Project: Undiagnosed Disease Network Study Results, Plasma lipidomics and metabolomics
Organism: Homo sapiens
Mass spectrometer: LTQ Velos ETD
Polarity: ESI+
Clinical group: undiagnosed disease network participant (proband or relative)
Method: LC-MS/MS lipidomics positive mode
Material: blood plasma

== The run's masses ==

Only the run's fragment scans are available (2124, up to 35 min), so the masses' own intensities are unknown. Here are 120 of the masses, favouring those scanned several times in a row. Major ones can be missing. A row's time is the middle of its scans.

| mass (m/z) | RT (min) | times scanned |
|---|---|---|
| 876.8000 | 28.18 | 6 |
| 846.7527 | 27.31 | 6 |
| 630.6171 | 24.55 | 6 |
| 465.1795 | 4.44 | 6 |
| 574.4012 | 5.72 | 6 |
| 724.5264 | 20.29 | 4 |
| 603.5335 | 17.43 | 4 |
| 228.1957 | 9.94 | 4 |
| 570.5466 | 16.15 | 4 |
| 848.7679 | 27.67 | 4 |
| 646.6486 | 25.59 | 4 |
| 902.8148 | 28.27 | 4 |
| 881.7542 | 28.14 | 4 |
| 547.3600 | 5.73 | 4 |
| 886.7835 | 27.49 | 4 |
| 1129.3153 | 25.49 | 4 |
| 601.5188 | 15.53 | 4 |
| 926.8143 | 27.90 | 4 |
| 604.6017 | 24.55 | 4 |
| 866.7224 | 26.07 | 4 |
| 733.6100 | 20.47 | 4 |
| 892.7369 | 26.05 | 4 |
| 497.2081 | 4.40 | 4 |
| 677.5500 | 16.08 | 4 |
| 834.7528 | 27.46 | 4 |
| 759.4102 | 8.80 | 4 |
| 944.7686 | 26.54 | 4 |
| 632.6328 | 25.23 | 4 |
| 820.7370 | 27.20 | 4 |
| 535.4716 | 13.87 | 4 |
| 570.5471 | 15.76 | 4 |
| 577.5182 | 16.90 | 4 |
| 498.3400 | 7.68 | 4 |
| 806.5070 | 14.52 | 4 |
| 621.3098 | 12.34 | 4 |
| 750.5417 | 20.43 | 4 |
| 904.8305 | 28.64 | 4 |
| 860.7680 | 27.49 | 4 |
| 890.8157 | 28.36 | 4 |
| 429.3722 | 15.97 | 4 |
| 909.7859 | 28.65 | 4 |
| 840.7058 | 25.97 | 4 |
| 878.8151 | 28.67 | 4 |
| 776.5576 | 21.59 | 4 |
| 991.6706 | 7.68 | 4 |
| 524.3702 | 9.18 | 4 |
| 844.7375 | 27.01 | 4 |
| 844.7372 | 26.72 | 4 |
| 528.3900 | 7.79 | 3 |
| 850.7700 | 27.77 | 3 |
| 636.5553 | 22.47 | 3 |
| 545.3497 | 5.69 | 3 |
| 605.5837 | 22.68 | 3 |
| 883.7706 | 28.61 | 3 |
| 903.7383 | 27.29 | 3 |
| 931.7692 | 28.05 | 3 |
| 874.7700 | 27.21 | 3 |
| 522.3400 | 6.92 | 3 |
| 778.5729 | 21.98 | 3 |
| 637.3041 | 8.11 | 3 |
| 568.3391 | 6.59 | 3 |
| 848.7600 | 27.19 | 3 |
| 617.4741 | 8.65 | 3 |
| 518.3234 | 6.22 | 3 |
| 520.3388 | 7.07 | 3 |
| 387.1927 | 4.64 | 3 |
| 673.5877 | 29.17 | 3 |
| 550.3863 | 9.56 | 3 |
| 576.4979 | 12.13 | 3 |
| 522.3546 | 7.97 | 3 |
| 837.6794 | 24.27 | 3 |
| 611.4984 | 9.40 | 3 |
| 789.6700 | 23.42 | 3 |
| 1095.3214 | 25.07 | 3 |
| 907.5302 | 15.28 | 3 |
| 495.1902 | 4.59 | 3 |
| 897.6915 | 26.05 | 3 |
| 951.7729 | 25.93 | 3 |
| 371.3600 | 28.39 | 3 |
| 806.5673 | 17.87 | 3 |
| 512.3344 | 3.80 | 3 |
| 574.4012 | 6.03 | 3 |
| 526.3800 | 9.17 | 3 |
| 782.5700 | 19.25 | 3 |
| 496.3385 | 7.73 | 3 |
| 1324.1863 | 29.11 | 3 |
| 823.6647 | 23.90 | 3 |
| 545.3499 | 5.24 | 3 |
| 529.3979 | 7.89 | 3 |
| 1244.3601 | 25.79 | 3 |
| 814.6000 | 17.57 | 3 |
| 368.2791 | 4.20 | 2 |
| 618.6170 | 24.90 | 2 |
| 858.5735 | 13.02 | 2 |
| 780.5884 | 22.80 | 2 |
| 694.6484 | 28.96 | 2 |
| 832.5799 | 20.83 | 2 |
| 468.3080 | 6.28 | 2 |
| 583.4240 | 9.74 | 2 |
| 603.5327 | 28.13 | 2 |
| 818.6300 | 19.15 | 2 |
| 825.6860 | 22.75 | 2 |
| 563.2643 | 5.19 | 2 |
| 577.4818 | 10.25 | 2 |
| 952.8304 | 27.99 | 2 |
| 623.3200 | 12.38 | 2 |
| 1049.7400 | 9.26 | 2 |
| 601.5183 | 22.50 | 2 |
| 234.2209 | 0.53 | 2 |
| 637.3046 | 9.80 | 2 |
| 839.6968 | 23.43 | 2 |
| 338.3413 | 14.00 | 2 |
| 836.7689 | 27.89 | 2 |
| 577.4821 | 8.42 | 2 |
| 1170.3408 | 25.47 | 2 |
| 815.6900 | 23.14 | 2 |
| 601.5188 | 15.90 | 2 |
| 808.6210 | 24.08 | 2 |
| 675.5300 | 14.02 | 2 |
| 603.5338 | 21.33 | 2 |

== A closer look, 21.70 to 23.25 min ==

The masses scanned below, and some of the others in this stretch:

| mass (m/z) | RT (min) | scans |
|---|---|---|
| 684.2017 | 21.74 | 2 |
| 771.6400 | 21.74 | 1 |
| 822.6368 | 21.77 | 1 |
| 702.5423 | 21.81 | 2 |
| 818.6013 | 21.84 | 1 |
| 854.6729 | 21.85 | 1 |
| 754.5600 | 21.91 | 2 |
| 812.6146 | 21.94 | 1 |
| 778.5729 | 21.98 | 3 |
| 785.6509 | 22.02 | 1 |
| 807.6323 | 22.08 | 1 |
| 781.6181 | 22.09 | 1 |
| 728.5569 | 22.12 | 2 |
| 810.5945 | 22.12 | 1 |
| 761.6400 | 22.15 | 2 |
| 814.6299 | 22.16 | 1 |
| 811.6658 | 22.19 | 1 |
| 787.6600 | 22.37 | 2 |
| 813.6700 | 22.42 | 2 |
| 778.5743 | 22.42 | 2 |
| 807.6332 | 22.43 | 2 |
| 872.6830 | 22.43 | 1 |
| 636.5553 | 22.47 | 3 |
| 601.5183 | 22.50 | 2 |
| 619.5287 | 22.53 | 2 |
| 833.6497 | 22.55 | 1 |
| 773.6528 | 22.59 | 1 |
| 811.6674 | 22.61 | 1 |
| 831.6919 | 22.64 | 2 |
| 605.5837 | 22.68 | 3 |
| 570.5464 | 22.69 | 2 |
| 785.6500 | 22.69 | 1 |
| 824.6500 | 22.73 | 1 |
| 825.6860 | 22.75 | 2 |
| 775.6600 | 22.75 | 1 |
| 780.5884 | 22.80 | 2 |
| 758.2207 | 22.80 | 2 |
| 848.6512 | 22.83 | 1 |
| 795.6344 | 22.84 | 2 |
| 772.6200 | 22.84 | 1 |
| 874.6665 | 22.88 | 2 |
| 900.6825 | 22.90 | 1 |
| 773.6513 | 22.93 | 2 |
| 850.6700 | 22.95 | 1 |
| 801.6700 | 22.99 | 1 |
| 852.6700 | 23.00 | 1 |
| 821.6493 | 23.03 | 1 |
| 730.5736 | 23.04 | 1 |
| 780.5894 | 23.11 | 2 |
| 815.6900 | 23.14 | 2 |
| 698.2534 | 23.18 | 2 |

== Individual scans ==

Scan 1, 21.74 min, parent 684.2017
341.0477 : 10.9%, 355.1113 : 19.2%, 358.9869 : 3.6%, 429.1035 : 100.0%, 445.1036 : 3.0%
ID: Reads as siloxane background ion. A better scan would help confirm this.

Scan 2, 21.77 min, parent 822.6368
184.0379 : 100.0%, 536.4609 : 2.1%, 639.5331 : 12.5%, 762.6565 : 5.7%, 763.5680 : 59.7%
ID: Tentative composition C48H89NO7P+. A better scan would help confirm this.

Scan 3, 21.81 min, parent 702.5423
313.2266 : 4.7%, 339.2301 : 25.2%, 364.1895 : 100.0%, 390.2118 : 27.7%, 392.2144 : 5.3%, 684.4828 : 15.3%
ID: Tentative composition C39H77NO7P+. A better scan would help confirm this.

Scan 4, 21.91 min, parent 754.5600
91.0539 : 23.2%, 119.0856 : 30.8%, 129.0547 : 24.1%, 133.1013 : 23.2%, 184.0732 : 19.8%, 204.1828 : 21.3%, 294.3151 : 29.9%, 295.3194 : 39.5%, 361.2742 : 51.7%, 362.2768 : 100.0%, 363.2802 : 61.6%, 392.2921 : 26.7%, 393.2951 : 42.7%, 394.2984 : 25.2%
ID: Small ions: 133.1013 C10H13+, 129.0547 C6H9O3+, 119.0856 C9H11+, 91.0539 C7H7+. Possible markers: 91.0539 (benzyl or tropylium). Formula: undetermined. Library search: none.

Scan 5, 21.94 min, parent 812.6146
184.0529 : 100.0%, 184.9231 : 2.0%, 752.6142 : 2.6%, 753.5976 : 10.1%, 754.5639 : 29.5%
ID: [M+H]+ of PC 38:3, C46H86NO8P. A better scan would help confirm this.

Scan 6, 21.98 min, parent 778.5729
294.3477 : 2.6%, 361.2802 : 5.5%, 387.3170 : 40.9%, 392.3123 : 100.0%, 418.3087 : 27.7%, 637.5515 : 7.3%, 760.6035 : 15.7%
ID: The ion is C45H81NO7P+. A better scan would help confirm this.

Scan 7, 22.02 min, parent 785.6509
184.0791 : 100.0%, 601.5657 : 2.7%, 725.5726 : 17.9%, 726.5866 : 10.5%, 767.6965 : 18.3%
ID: Tentative composition C45H90N2O6P+. Much of the strong signal is not assigned to this ion.

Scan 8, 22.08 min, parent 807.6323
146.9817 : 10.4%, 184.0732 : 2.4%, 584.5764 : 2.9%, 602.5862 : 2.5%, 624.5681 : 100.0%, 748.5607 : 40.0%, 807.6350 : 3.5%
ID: Tentatively the lipid SM 40:2;O2 (C45H89N2O6P, [M+Na]+).
Peak assignments: m/z 146.9817 C2H5NaO4P+; m/z 624.5681 C40H75NNaO2+; m/z 748.5607 C42H80NNaO6P+; m/z 807.6350 precursor

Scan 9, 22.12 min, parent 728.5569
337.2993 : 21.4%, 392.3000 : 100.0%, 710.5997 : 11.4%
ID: The ion is C41H79NO7P+. A better scan would help confirm this.

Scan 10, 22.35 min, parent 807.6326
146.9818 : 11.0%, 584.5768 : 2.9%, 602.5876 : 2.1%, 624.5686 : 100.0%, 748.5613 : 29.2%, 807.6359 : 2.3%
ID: Tentatively the lipid SM 40:2;O2 (C45H89N2O6P, [M+Na]+).
Peak assignments: m/z 146.9818 C2H5NaO4P+; m/z 748.5613 C42H80NNaO6P+; m/z 807.6359 precursor

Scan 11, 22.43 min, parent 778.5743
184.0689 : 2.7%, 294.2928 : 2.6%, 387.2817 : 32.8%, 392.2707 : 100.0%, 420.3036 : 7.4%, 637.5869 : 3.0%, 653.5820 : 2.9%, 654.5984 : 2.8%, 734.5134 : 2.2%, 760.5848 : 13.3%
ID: The ion is C45H81NO7P+. A better scan would help confirm this.

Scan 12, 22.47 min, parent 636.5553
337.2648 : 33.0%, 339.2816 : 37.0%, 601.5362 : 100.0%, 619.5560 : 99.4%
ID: The ion is C39H74NO5+. Much of the strong signal is not assigned to this ion.

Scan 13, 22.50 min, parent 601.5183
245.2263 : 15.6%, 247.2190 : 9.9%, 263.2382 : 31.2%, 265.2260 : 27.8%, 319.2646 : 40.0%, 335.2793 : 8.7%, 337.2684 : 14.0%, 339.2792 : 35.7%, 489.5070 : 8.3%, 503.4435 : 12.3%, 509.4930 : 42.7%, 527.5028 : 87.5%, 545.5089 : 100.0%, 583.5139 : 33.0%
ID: Tentative composition C39H69O4+.

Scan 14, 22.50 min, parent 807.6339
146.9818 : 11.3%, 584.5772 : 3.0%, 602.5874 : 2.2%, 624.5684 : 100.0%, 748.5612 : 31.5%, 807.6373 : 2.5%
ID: Tentatively the lipid SM 40:2;O2 (C45H89N2O6P, [M+Na]+).
Peak assignments: m/z 146.9818 C2H5NaO4P+; m/z 748.5612 C42H80NNaO6P+; m/z 807.6373 precursor

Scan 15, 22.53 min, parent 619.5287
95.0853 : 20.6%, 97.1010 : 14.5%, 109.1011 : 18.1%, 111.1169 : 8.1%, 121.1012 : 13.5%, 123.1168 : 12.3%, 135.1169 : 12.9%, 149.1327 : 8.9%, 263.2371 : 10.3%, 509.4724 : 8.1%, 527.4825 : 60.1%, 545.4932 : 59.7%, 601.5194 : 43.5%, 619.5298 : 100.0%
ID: Tentative composition C39H71O5+.
Peak assignments: m/z 95.0853 C7H11+; m/z 97.1010 C7H13+; m/z 109.1011 C8H13+; m/z 111.1169 C8H15+; m/z 121.1012 C9H13+; m/z 123.1168 C9H15+; m/z 135.1169 C10H15+; m/z 149.1327 C11H17+; m/z 263.2371 C18H31O+; m/z 509.4724 C36H61O+; m/z 527.4825 C36H63O2+; m/z 545.4932 C36H65O3+; m/z 601.5194 C39H69O4+; m/z 619.5298 precursor

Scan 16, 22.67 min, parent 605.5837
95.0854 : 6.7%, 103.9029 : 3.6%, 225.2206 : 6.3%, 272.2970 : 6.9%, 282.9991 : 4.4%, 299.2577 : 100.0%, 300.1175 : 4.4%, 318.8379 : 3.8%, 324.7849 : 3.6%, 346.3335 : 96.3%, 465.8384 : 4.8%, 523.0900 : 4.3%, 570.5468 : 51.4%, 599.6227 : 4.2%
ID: Precursor loses H2O + NH3 to 570.5468. Small ions: 95.0854 C7H11+. Formula: undetermined. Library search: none.

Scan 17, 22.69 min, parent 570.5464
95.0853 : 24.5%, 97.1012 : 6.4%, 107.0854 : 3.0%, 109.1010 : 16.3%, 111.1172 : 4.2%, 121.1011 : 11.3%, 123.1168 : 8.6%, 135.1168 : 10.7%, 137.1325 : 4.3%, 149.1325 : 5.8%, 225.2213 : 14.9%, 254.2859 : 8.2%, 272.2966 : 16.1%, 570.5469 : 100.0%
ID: Tentative composition C35H72NO4+. A better scan would help confirm this.
Peak assignments: m/z 95.0853 C7H11+; m/z 97.1012 C7H13+; m/z 107.0854 C8H11+; m/z 109.1010 C8H13+; m/z 111.1172 C8H15+; m/z 121.1011 C9H13+; m/z 123.1168 C9H15+; m/z 135.1168 C10H15+; m/z 137.1325 C10H17+; m/z 149.1325 C11H17+; m/z 225.2213 C15H29O+; m/z 570.5469 precursor

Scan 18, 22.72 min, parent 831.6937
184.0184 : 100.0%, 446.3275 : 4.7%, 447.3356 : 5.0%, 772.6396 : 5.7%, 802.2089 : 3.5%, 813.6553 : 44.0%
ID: Tentative composition C47H96N2O7P+. A better scan would help confirm this.

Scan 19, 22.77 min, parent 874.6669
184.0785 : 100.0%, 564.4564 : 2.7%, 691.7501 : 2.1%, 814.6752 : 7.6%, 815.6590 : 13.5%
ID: Tentative composition C52H93NO7P+. Much of the strong signal is not assigned to this ion.

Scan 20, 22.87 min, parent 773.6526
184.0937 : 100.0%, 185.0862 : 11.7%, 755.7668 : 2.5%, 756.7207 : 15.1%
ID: Tentative composition C44H90N2O6P+.

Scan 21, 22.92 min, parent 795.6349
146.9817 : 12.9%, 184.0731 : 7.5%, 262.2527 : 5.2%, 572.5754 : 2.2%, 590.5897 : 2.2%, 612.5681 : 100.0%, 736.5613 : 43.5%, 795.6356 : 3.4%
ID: Ion C44H89N2NaO6P+, likely [M+Na]+ of C44H89N2O6P; structure open.
Peak assignments: m/z 146.9817 C2H5NaO4P+; m/z 262.2527 C18H32N+; m/z 612.5681 C39H75NNaO2+; m/z 736.5613 C41H80NNaO6P+; m/z 795.6356 precursor

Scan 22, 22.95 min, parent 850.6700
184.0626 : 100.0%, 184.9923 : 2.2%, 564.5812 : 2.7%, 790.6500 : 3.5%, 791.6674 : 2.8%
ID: Tentative composition C50H93NO7P+. A better scan would help confirm this. Much of the strong signal is not assigned to this ion.

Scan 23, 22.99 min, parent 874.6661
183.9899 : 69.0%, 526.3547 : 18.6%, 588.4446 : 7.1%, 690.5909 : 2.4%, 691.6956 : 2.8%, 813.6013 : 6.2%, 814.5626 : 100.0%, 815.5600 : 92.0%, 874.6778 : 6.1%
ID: Tentative composition C52H93NO7P+. A better scan would help confirm this. Much of the strong signal is not assigned to this ion.

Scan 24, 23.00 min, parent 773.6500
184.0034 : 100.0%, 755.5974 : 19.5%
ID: Tentative composition C44H90N2O6P+. A better scan would help confirm this.

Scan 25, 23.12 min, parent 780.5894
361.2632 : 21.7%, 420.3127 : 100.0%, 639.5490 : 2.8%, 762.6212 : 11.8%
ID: Tentative composition C45H83NO7P+. A better scan would help confirm this.

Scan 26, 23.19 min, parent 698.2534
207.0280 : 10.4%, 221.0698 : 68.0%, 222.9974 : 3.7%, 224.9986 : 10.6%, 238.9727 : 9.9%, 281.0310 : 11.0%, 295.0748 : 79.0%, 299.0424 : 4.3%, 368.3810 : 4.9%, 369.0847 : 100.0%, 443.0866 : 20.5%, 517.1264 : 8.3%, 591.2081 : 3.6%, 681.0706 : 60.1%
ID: Reads as siloxane background ion. A better scan would help confirm this.

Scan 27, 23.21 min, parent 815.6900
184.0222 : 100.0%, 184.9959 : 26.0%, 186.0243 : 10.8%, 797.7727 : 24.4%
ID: Tentative composition C47H94N2O6P+. What was isolated is the M+2 isotope of that ion.

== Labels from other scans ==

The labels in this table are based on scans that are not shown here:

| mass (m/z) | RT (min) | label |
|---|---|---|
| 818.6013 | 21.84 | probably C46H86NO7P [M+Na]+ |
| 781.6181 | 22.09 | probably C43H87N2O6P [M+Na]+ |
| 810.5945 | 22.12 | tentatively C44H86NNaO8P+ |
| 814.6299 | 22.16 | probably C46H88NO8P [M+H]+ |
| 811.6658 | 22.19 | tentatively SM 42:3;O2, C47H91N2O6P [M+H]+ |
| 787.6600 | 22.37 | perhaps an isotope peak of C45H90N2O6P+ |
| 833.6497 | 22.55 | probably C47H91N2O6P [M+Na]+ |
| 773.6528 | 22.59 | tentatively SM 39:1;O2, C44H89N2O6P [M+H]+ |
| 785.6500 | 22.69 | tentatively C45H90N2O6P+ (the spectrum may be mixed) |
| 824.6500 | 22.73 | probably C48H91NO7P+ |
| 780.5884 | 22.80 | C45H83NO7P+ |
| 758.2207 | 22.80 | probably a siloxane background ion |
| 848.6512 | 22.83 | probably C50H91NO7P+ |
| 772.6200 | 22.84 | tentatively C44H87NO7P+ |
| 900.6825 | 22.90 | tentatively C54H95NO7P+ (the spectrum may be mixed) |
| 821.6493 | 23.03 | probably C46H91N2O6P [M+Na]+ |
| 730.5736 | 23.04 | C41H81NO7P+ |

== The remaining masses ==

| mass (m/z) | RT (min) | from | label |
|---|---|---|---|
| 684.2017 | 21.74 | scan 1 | probably a siloxane background ion |
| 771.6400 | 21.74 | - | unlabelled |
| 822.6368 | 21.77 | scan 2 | tentatively C48H89NO7P+ |
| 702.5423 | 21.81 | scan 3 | tentatively C39H77NO7P+ |
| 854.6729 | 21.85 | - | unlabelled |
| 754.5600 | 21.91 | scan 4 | unlabelled |
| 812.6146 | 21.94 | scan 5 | likely PC 38:3, C46H86NO8P [M+H]+ |
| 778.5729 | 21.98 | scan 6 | probably C45H81NO7P+ |
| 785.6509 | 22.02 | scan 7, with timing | probably [M+H]+ of the molecule that gives 807.6323 (tentatively SM 40:2;O2) |
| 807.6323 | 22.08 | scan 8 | tentatively SM 40:2;O2, C45H89N2O6P [M+Na]+ |
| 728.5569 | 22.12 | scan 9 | probably C41H79NO7P+ |
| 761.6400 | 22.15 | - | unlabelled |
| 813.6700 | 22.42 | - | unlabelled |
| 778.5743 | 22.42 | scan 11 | probably C45H81NO7P+ |
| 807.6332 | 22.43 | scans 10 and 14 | tentatively SM 40:2;O2, C45H89N2O6P [M+Na]+ |
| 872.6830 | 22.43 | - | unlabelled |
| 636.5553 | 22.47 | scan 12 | probably C39H74NO5+ (the spectrum may be mixed) |
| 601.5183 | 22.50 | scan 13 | tentatively C39H69O4+ |
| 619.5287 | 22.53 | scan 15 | tentatively C39H71O5+ |
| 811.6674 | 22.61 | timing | probably [M+H]+ of the molecule that gives 833.6497 (C47H91N2O6P) |
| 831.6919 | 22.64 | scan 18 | tentatively C47H96N2O7P+ |
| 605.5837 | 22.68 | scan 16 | unlabelled |
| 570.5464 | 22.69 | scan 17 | tentatively C35H72NO4+ |
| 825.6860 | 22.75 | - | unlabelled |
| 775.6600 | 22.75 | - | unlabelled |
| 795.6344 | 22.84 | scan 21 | probably C44H89N2O6P [M+Na]+ |
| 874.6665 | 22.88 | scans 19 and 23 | tentatively C52H93NO7P+ (the spectrum may be mixed) |
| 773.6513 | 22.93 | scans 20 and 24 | tentatively C44H90N2O6P+ |
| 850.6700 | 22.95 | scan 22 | tentatively C50H93NO7P+ (the spectrum may be mixed) |
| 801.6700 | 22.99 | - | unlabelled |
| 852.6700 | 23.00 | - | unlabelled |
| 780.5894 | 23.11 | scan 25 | tentatively C45H83NO7P+ |
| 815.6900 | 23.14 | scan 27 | perhaps an isotope peak of C47H94N2O6P+ |
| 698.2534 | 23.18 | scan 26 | probably a siloxane background ion |

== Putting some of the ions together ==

- At 22.08 min, 2 masses probably come from one molecule, tentatively SM 40:2;O2 (C45H89N2O6P): 807.6323 [M+Na]+ and 785.6509 [M+H]+.
- At 22.55 min, 2 masses probably come from one molecule, C47H91N2O6P: 833.6497 [M+Na]+ and 811.6674 [M+H]+.